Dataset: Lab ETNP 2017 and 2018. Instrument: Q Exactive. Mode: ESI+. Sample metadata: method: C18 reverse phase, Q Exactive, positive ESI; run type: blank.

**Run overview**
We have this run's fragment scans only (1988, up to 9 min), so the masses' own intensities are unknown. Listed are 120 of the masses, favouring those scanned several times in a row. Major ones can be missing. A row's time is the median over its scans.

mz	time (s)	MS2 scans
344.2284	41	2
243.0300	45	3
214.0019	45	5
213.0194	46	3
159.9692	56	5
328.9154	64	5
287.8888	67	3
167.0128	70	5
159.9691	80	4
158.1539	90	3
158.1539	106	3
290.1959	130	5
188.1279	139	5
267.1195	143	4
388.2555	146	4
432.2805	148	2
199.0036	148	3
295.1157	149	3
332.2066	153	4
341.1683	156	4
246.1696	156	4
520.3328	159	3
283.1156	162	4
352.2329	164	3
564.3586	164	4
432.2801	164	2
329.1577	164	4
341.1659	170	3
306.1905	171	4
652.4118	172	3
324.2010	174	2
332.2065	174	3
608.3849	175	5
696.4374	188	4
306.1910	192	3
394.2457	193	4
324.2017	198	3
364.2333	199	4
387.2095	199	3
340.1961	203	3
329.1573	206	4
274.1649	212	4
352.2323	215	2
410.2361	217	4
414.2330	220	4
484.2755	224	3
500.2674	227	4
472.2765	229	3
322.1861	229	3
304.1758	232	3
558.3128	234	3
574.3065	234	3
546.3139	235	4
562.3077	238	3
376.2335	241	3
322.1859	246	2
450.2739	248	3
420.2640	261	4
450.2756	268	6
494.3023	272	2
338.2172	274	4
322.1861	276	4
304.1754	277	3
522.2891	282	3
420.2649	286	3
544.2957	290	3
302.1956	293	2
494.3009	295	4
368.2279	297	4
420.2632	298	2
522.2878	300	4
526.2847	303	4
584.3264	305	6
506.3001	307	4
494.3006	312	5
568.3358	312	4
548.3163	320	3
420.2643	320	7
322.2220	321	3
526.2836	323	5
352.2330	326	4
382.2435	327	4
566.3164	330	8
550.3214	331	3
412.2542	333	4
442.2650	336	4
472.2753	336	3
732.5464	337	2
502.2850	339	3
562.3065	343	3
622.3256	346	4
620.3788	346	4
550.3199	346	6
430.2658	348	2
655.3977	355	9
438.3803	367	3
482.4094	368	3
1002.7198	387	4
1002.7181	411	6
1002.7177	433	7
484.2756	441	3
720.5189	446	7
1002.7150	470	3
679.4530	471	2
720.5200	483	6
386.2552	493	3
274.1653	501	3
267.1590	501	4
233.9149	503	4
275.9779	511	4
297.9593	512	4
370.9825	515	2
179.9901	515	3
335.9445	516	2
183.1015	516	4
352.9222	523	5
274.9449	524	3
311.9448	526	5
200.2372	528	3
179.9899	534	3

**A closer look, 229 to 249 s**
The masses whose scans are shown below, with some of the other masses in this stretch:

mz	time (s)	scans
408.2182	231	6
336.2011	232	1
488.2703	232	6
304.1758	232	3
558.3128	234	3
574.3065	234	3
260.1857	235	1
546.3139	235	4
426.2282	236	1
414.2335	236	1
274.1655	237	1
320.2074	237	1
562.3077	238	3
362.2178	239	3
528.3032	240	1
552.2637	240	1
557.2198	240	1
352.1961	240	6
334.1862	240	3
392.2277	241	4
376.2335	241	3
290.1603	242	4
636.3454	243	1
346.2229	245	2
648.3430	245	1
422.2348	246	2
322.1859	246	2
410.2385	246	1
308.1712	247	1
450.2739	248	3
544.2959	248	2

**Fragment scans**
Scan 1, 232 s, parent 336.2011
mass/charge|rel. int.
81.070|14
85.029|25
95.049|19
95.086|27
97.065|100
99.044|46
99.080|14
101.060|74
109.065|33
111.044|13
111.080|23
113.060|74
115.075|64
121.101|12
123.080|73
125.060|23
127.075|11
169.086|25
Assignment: Ion formula probably C15H30NO7+. This ion alone may not settle the call.
Annotated peaks: 81.070 = C6H9+ | 85.029 = C4H5O2+ | 95.049 = C6H7O+ | 95.086 = C7H11+ | 97.065 = C6H9O+ | 99.044 = C5H7O2+ | 99.080 = C6H11O+ | 101.060 = C5H9O2+ | 109.065 = C7H9O+ | 111.044 = C6H7O2+ | 111.080 = C7H11O+ | 113.060 = C6H9O2+ | 115.075 = C6H11O2+

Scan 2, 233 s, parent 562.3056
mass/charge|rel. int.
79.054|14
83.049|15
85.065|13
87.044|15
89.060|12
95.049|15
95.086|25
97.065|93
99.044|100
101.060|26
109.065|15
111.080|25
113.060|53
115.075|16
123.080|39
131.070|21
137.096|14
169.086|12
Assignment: By mass alone: 115.075 C6H11O2+, 113.060 C6H9O2+, 111.080 C7H11O+, 109.065 C7H9O+, 101.060 C5H9O2+, 99.044 C5H7O2+, 97.065 C6H9O+, 95.086 C7H11+, 95.049 C6H7O+, 89.060 C4H9O2+, 87.044 C4H7O2+, 85.065 C5H9O+, 83.049 C5H7O+, 79.054 C6H7+. Tentative formulas, best first: C27H48NO9S+, score 0.39.

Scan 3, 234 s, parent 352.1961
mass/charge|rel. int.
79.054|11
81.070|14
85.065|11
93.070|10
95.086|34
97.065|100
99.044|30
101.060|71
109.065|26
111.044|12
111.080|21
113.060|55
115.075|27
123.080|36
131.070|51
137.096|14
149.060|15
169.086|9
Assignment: Likely formula C15H26O8 ([M+NH4]+, ion C15H30NO8+).
Annotated peaks: 79.054 = C6H7+ | 81.070 = C6H9+ | 85.065 = C5H9O+ | 93.070 = C7H9+ | 95.086 = C7H11+ | 97.065 = C6H9O+ | 99.044 = C5H7O2+ | 101.060 = C5H9O2+ | 109.065 = C7H9O+ | 111.044 = C6H7O2+ | 111.080 = C7H11O+ | 113.060 = C6H9O2+ | 115.075 = C6H11O2+ | 149.060 = C9H9O2+

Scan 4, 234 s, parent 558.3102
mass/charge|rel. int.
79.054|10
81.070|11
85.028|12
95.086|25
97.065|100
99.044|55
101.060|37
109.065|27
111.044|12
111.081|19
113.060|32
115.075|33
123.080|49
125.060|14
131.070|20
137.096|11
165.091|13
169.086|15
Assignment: Tentative formulas, best first: C28H48NO8S+, score 0.75. Assuming C28H48NO8S+: fragment formulas: 165.091 C10H13O2+, 115.075 C6H11O2+, 113.060 C6H9O2+, 111.081 C7H11O+, 111.044 C6H7O2+, 109.065 C7H9O+, 101.060 C5H9O2+, 99.044 C5H7O2+, 97.065 C6H9O+, 95.086 C7H11+, 85.028 C4H5O2+, 81.070 C6H9+, 79.054 C6H7+.

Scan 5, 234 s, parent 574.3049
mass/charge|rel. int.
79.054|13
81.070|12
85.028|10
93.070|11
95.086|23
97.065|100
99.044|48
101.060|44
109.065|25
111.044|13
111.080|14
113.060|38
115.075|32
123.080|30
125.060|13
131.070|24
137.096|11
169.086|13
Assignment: Tentative formulas, best first: C28H48NO9S+, score 0.78. Assuming C28H48NO9S+: fragment formulas: 115.075 C6H11O2+, 113.060 C6H9O2+, 111.080 C7H11O+, 111.044 C6H7O2+, 109.065 C7H9O+, 101.060 C5H9O2+, 99.044 C5H7O2+, 97.065 C6H9O+, 95.086 C7H11+, 93.070 C7H9+, 85.028 C4H5O2+, 81.070 C6H9+, 79.054 C6H7+.

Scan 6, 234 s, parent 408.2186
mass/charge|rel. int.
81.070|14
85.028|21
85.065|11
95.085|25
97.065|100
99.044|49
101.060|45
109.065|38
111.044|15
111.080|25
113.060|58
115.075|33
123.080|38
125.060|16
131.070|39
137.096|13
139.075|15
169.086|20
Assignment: By mass alone: 115.075 C6H11O2+, 113.060 C6H9O2+, 111.080 C7H11O+, 111.044 C6H7O2+, 109.065 C7H9O+, 101.060 C5H9O2+, 99.044 C5H7O2+, 97.065 C6H9O+, 95.085 C7H11+, 85.065 C5H9O+, 85.028 C4H5O2+, 81.070 C6H9+. Tentative formulas, best first: C25H30NO4+, score 0.25.

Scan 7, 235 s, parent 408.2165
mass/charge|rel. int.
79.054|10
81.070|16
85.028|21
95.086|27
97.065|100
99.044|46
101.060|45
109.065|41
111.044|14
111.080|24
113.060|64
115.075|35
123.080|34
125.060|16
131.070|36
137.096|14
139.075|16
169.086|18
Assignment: Tentative formulas, best first: C25H30NO4+, score 0.79; C17H34N3O6S+, score 0.11. Assuming C25H30NO4+: assigned ions: 115.075 C6H11O2+, 113.060 C6H9O2+, 111.080 C7H11O+, 111.044 C6H7O2+, 109.065 C7H9O+, 101.060 C5H9O2+, 99.044 C5H7O2+, 97.065 C6H9O+, 95.086 C7H11+, 85.028 C4H5O2+, 81.070 C6H9+, 79.054 C6H7+.

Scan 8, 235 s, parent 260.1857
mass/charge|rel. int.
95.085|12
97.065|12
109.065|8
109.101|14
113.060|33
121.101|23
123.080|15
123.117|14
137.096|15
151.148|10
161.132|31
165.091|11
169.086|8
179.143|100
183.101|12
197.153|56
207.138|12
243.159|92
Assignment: Composition C13H26NO4+; not identified further.
Annotated peaks: 95.085 = C7H11+ | 97.065 = C6H9O+ | 109.065 = C7H9O+ | 109.101 = C8H13+ | 113.060 = C6H9O2+ | 151.148 = C11H19+ | 161.132 = C12H17+ | 165.091 = C10H13O2+ | 179.143 = C12H19O+ | 183.101 = C10H15O3+ | 197.153 = C12H21O2+ loss of CH5NO2 | 207.138 = C13H19O2+ loss of 2 H2O + NH3 | 243.159 = C13H23O4+ loss of NH3

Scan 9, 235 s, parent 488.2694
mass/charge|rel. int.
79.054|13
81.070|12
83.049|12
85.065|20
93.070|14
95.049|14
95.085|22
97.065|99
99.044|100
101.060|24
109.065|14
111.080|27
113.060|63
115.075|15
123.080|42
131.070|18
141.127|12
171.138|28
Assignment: Likely formula C20H38O12 ([M+NH4]+, ion C20H42NO12+).
Annotated peaks: 79.054 = C6H7+ | 81.070 = C6H9+ | 83.049 = C5H7O+ | 85.065 = C5H9O+ | 93.070 = C7H9+ | 95.049 = C6H7O+ | 95.085 = C7H11+ | 97.065 = C6H9O+ | 99.044 = C5H7O2+ | 101.060 = C5H9O2+ | 109.065 = C7H9O+ | 111.080 = C7H11O+ | 113.060 = C6H9O2+ | 115.075 = C6H11O2+ | 141.127 = C9H17O+ | 171.138 = C10H19O2+

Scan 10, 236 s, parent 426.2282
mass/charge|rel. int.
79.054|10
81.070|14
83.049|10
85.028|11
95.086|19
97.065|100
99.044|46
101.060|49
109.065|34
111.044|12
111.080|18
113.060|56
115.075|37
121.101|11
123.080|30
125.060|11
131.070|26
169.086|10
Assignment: Tentative formulas, best first: C25H32NO5+, score 0.80. Assuming C25H32NO5+: assigned ions: 115.075 C6H11O2+, 113.060 C6H9O2+, 111.080 C7H11O+, 111.044 C6H7O2+, 109.065 C7H9O+, 101.060 C5H9O2+, 99.044 C5H7O2+, 97.065 C6H9O+, 95.086 C7H11+, 85.028 C4H5O2+, 83.049 C5H7O+, 81.070 C6H9+, 79.054 C6H7+.

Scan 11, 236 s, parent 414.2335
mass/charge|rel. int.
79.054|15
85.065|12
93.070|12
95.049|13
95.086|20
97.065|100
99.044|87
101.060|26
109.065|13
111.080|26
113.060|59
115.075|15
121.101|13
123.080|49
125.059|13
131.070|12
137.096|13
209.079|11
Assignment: Ion formula probably C17H36NO10+.
Annotated peaks: 79.054 = C6H7+ | 85.065 = C5H9O+ | 93.070 = C7H9+ | 95.049 = C6H7O+ | 95.086 = C7H11+ | 97.065 = C6H9O+ | 99.044 = C5H7O2+ | 101.060 = C5H9O2+ | 109.065 = C7H9O+ | 111.080 = C7H11O+ | 113.060 = C6H9O2+ | 115.075 = C6H11O2+

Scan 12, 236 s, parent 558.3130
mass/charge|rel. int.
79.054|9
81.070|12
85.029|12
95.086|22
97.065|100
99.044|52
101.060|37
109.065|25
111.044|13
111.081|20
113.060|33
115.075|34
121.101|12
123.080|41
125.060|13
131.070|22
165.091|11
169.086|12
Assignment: Tentative formulas, best first: C24H48NO13+, score 0.56. If right, neutral C24H44O13, [M+NH4]+. Assuming C24H48NO13+: fragment formulas: 165.091 C10H13O2+, 115.075 C6H11O2+, 113.060 C6H9O2+, 111.081 C7H11O+, 111.044 C6H7O2+, 109.065 C7H9O+, 101.060 C5H9O2+, 99.044 C5H7O2+, 97.065 C6H9O+, 95.086 C7H11+, 85.029 C4H5O2+, 81.070 C6H9+, 79.054 C6H7+.

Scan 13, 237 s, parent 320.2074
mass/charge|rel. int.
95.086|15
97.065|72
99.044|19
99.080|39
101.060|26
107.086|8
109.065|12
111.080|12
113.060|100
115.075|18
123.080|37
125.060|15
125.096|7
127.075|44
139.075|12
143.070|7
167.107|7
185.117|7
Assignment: Likely formula C15H26O6 ([M+NH4]+, ion C15H30NO6+).
Annotated peaks: 95.086 = C7H11+ | 97.065 = C6H9O+ | 99.044 = C5H7O2+ | 99.080 = C6H11O+ | 101.060 = C5H9O2+ | 107.086 = C8H11+ | 109.065 = C7H9O+ | 111.080 = C7H11O+ | 113.060 = C6H9O2+ | 115.075 = C6H11O2+ | 143.070 = C7H11O3+ | 167.107 = C10H15O2+ | 185.117 = C10H17O3+
Structure candidates for C15H26O6 [M+NH4]+, most likely first: CC1(C)OCC(C2OC(C)(C)OC2C2COC(C)(C)O2)O1 (21%) | none of these (79%)

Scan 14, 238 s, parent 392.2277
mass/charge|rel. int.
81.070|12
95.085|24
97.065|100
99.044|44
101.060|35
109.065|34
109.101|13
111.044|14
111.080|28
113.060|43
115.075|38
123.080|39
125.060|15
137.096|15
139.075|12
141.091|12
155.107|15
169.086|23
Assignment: Ion formula probably C18H34NO8+.
Annotated peaks: 81.070 = C6H9+ | 95.085 = C7H11+ | 97.065 = C6H9O+ | 99.044 = C5H7O2+ | 101.060 = C5H9O2+ | 109.065 = C7H9O+ | 109.101 = C8H13+ | 111.044 = C6H7O2+ | 111.080 = C7H11O+ | 113.060 = C6H9O2+ | 115.075 = C6H11O2+ | 155.107 = C9H15O2+

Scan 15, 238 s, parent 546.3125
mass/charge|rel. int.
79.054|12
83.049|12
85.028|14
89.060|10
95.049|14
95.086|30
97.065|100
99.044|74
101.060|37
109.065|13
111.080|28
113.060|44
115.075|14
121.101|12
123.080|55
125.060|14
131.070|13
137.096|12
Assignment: Tentative formulas, best first: C23H48NO13+, score 0.53. If right, neutral C23H44O13, [M+NH4]+. Assuming C23H48NO13+: assigned ions: 115.075 C6H11O2+, 113.060 C6H9O2+, 111.080 C7H11O+, 109.065 C7H9O+, 101.060 C5H9O2+, 99.044 C5H7O2+, 97.065 C6H9O+, 95.086 C7H11+, 95.049 C6H7O+, 89.060 C4H9O2+, 85.028 C4H5O2+, 83.049 C5H7O+, 79.054 C6H7+.

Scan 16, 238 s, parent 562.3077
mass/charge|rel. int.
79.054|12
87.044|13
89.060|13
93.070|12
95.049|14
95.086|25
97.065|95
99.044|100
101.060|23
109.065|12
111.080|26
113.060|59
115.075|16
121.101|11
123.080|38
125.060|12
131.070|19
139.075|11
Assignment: By mass alone: 115.075 C6H11O2+, 113.060 C6H9O2+, 111.080 C7H11O+, 109.065 C7H9O+, 101.060 C5H9O2+, 99.044 C5H7O2+, 97.065 C6H9O+, 95.086 C7H11+, 95.049 C6H7O+, 93.070 C7H9+, 89.060 C4H9O2+, 87.044 C4H7O2+, 79.054 C6H7+. Tentative formulas, best first: C23H48NO14+, score 0.36; C34H45NO4P+, score 0.11.

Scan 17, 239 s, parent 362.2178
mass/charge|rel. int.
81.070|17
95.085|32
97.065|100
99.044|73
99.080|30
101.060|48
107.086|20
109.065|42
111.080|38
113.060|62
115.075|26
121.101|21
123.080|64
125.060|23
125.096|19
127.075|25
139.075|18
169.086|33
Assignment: Likely formula C17H28O7 ([M+NH4]+, ion C17H32NO7+).
Annotated peaks: 81.070 = C6H9+ | 95.085 = C7H11+ | 97.065 = C6H9O+ | 99.044 = C5H7O2+ | 99.080 = C6H11O+ | 101.060 = C5H9O2+ | 107.086 = C8H11+ | 109.065 = C7H9O+ | 111.080 = C7H11O+ | 113.060 = C6H9O2+ | 115.075 = C6H11O2+

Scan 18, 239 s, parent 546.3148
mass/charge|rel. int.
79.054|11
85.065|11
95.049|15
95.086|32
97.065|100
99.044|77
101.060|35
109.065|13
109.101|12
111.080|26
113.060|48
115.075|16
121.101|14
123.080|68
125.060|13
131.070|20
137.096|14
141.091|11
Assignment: By mass alone: 115.075 C6H11O2+, 113.060 C6H9O2+, 111.080 C7H11O+, 109.101 C8H13+, 109.065 C7H9O+, 101.060 C5H9O2+, 99.044 C5H7O2+, 97.065 C6H9O+, 95.086 C7H11+, 95.049 C6H7O+, 85.065 C5H9O+, 79.054 C6H7+.

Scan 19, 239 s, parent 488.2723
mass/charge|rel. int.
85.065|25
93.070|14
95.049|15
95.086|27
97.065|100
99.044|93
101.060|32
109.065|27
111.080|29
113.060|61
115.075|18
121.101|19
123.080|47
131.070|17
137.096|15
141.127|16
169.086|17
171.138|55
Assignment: Likely formula C20H38O12 ([M+NH4]+, ion C20H42NO12+).
Annotated peaks: 85.065 = C5H9O+ | 93.070 = C7H9+ | 95.049 = C6H7O+ | 95.086 = C7H11+ | 97.065 = C6H9O+ | 99.044 = C5H7O2+ | 101.060 = C5H9O2+ | 109.065 = C7H9O+ | 111.080 = C7H11O+ | 113.060 = C6H9O2+ | 115.075 = C6H11O2+ | 141.127 = C9H17O+ | 171.138 = C10H19O2+

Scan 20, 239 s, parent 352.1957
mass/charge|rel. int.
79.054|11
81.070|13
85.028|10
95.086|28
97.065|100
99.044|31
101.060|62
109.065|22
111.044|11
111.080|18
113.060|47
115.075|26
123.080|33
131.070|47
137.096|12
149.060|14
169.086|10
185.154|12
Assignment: Likely formula C15H26O8 ([M+NH4]+, ion C15H30NO8+).
Annotated peaks: 79.054 = C6H7+ | 81.070 = C6H9+ | 85.028 = C4H5O2+ | 95.086 = C7H11+ | 97.065 = C6H9O+ | 99.044 = C5H7O2+ | 101.060 = C5H9O2+ | 109.065 = C7H9O+ | 111.044 = C6H7O2+ | 111.080 = C7H11O+ | 113.060 = C6H9O2+ | 115.075 = C6H11O2+ | 149.060 = C9H9O2+ | 185.154 = C11H21O2+

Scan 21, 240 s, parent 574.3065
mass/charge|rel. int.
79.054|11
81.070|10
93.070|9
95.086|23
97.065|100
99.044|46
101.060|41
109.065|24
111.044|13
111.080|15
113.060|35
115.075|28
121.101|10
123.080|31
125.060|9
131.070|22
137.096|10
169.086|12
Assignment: Tentative formulas, best first: C24H48NO14+, score 0.69. If right, neutral C24H44O14, [M+NH4]+. Assuming C24H48NO14+: peaks explained: 115.075 C6H11O2+, 113.060 C6H9O2+, 111.080 C7H11O+, 111.044 C6H7O2+, 109.065 C7H9O+, 101.060 C5H9O2+, 99.044 C5H7O2+, 97.065 C6H9O+, 95.086 C7H11+, 93.070 C7H9+, 81.070 C6H9+, 79.054 C6H7+.

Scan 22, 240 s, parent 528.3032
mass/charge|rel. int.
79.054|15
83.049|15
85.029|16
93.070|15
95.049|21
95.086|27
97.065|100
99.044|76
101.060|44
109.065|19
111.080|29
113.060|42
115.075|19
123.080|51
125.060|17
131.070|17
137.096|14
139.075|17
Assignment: By mass alone: 115.075 C6H11O2+, 113.060 C6H9O2+, 111.080 C7H11O+, 109.065 C7H9O+, 101.060 C5H9O2+, 99.044 C5H7O2+, 97.065 C6H9O+, 95.086 C7H11+, 95.049 C6H7O+, 93.070 C7H9+, 85.029 C4H5O2+, 83.049 C5H7O+, 79.054 C6H7+. Tentative formulas, best first: C23H46NO12+, score 0.26.

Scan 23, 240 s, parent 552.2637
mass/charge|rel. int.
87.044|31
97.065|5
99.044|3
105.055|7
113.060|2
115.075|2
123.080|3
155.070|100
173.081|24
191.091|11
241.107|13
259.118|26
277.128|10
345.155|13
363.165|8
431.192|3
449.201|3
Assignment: Likely CC(O)CC(=O)OC(C)CC(=O)OC(C)CC(=O)OC(C)CC(=O)OC(C)CC(=O)OC(C)CC(=O)O (C24H38O13, [M+NH4]+). Likely class: Carboxylic acids and derivatives.
Annotated peaks: 87.044 = C4H7O2+ | 97.065 = C6H9O+ | 105.055 = C4H9O3+ | 155.070 = C8H11O3+ | 173.081 = C8H13O4+ | 191.091 = C8H15O5+ | 241.107 = C12H17O5+ | 259.118 = C12H19O6+ | 277.128 = C12H21O7+ | 345.155 = C16H25O8+ | 363.165 = C16H27O9+
Structure candidates for C24H38O13 [M+NH4]+, most likely first: CC(O)CC(=O)OC(C)CC(=O)OC(C)CC(=O)OC(C)CC(=O)OC(C)CC(=O)OC(C)CC(=O)O (76%) | none of these (24%)

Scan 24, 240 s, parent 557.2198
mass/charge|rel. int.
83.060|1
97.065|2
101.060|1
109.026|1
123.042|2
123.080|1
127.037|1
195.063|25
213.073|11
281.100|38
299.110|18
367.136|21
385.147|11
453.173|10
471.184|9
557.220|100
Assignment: Comes out with scan 23, and together they fit one molecule, C24H38O13, as [M+NH4]+ there and [M+Na]+ here. Tentatively CC(O)CC(=O)OC(C)CC(=O)OC(C)CC(=O)OC(C)CC(=O)OC(C)CC(=O)OC(C)CC(=O)O or a related isomer (C24H38O13, [M+Na]+). Likely class: Carboxylic acids and derivatives.
Annotated peaks: 97.065 = C6H9O+ | 123.042 = C5H8NaO2+ | 195.063 = C8H12NaO4+ | 213.073 = C8H14NaO5+ | 281.100 = C12H18NaO6+ | 299.110 = C12H20NaO7+ | 367.136 = C16H24NaO8+ | 385.147 = C16H26NaO9+ | 453.173 = C20H30NaO10+ | 557.220 = precursor
Structure candidates for C24H38O13 [M+Na]+, most likely first: CC(O)CC(=O)OC(C)CC(=O)OC(C)CC(=O)OC(C)CC(=O)OC(C)CC(=O)OC(C)CC(=O)O (47%) | none of these (53%)

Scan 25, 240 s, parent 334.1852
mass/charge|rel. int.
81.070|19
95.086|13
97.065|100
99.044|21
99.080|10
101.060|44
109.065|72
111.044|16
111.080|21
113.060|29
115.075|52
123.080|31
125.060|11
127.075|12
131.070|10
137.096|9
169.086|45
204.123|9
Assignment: Likely formula C15H24O7 ([M+NH4]+, ion C15H28NO7+).
Annotated peaks: 81.070 = C6H9+ | 95.086 = C7H11+ | 97.065 = C6H9O+ | 99.044 = C5H7O2+ | 99.080 = C6H11O+ | 101.060 = C5H9O2+ | 109.065 = C7H9O+ | 111.044 = C6H7O2+ | 111.080 = C7H11O+ | 113.060 = C6H9O2+ | 115.075 = C6H11O2+ | 204.123 = C9H18NO4+

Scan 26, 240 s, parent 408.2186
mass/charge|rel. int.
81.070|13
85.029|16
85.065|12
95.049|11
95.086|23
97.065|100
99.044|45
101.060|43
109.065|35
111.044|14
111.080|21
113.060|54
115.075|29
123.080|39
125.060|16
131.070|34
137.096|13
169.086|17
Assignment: By mass alone: 115.075 C6H11O2+, 113.060 C6H9O2+, 111.080 C7H11O+, 111.044 C6H7O2+, 109.065 C7H9O+, 101.060 C5H9O2+, 99.044 C5H7O2+, 97.065 C6H9O+, 95.086 C7H11+, 95.049 C6H7O+, 85.065 C5H9O+, 85.029 C4H5O2+, 81.070 C6H9+. Tentative formulas, best first: C25H30NO4+, score 0.26.

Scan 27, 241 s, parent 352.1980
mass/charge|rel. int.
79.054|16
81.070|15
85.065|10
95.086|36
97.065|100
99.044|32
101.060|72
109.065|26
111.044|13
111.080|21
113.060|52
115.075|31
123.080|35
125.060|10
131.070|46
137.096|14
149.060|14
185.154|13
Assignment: Likely formula C15H26O8 ([M+NH4]+, ion C15H30NO8+).
Annotated peaks: 79.054 = C6H7+ | 81.070 = C6H9+ | 85.065 = C5H9O+ | 95.086 = C7H11+ | 97.065 = C6H9O+ | 99.044 = C5H7O2+ | 101.060 = C5H9O2+ | 109.065 = C7H9O+ | 111.044 = C6H7O2+ | 111.080 = C7H11O+ | 113.060 = C6H9O2+ | 115.075 = C6H11O2+ | 149.060 = C9H9O2+ | 185.154 = C11H21O2+

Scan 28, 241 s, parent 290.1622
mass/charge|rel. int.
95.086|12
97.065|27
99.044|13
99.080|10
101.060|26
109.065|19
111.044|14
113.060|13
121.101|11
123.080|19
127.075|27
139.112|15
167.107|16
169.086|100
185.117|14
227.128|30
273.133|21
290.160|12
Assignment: By mass alone: 139.112 C9H15O+, 113.060 C6H9O2+, 111.044 C6H7O2+, 109.065 C7H9O+, 101.060 C5H9O2+, 99.080 C6H11O+, 99.044 C5H7O2+, 97.065 C6H9O+, 95.086 C7H11+.

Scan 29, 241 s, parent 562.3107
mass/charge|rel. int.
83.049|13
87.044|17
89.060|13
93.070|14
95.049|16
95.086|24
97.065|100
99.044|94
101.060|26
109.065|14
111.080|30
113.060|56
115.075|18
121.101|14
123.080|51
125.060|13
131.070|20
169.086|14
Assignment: By mass alone: 115.075 C6H11O2+, 113.060 C6H9O2+, 111.080 C7H11O+, 109.065 C7H9O+, 101.060 C5H9O2+, 99.044 C5H7O2+, 97.065 C6H9O+, 95.086 C7H11+, 95.049 C6H7O+, 93.070 C7H9+, 89.060 C4H9O2+, 87.044 C4H7O2+, 83.049 C5H7O+.

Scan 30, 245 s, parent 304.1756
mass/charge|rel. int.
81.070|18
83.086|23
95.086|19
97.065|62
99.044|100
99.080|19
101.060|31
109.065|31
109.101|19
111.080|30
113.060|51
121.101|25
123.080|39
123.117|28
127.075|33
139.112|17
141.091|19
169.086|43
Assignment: Composition C14H26NO6+; not identified further.
Annotated peaks: 81.070 = C6H9+ | 83.086 = C6H11+ | 95.086 = C7H11+ | 97.065 = C6H9O+ | 99.044 = C5H7O2+ | 99.080 = C6H11O+ | 101.060 = C5H9O2+ | 109.065 = C7H9O+ | 109.101 = C8H13+ | 111.080 = C7H11O+ | 113.060 = C6H9O2+ | 139.112 = C9H15O+

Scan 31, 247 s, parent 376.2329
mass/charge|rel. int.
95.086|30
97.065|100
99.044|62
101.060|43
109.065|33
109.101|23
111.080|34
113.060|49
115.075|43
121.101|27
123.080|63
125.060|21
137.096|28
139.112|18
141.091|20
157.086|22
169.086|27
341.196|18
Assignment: Likely formula C18H30O7 ([M+NH4]+, ion C18H34NO7+).
Annotated peaks: 95.086 = C7H11+ | 97.065 = C6H9O+ | 99.044 = C5H7O2+ | 101.060 = C5H9O2+ | 109.065 = C7H9O+ | 109.101 = C8H13+ | 111.080 = C7H11O+ | 113.060 = C6H9O2+ | 115.075 = C6H11O2+ | 139.112 = C9H15O+ | 157.086 = C8H13O3+ | 341.196 = C18H29O6+ loss of H2O + NH3

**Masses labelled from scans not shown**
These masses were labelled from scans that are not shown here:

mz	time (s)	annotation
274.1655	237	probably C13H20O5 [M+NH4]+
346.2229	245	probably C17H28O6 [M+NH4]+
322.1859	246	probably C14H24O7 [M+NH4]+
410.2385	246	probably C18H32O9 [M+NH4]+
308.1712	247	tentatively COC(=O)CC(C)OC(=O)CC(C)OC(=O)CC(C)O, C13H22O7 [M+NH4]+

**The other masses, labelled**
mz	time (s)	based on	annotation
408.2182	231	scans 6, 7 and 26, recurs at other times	unassigned (perhaps background, or a peak's tail)
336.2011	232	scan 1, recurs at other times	tentatively C15H30NO7+ (perhaps background, or a peak's tail)
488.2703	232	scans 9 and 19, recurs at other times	probably C20H38O12 [M+NH4]+ (perhaps background, or a peak's tail)
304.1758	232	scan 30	C14H26NO6+
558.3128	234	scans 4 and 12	unassigned
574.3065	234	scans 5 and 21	unassigned
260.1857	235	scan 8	C13H26NO4+
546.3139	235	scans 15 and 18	unassigned
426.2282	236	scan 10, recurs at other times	unassigned (perhaps background, or a peak's tail)
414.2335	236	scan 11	tentatively C17H36NO10+
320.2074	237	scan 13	probably C15H26O6 [M+NH4]+
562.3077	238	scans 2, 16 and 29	unassigned
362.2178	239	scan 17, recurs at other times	probably C17H28O7 [M+NH4]+ (perhaps background, or a peak's tail)
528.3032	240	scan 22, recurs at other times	unassigned (perhaps background, or a peak's tail)
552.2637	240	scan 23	likely CC(O)CC(=O)OC(C)CC(=O)OC(C)CC(=O)OC(C)CC(=O)OC(C)CC(=O)OC(C)CC(=O)O, C24H38O13 [M+NH4]+, usually a lab contaminant
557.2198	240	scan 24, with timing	probably [M+Na]+ of the molecule that gives 552.2637 (C24H38O13), usually a lab contaminant
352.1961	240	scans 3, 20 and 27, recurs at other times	probably C15H26O8 [M+NH4]+ (perhaps background, or a peak's tail)
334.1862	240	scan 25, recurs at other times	probably C15H24O7 [M+NH4]+ (perhaps background, or a peak's tail)
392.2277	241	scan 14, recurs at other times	tentatively C18H34NO8+ (perhaps background, or a peak's tail)
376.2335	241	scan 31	probably C18H30O7 [M+NH4]+
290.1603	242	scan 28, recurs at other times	unassigned (perhaps background, or a peak's tail)
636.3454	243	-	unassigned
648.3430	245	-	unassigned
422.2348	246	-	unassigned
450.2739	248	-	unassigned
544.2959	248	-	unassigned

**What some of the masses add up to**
- At 240 s, 2 masses probably come from one molecule, likely CC(O)CC(=O)OC(C)CC(=O)OC(C)CC(=O)OC(C)CC(=O)OC(C)CC(=O)OC(C)CC(=O)O (C24H38O13), usually a lab contaminant: 552.2637 [M+NH4]+ and 557.2198 [M+Na]+.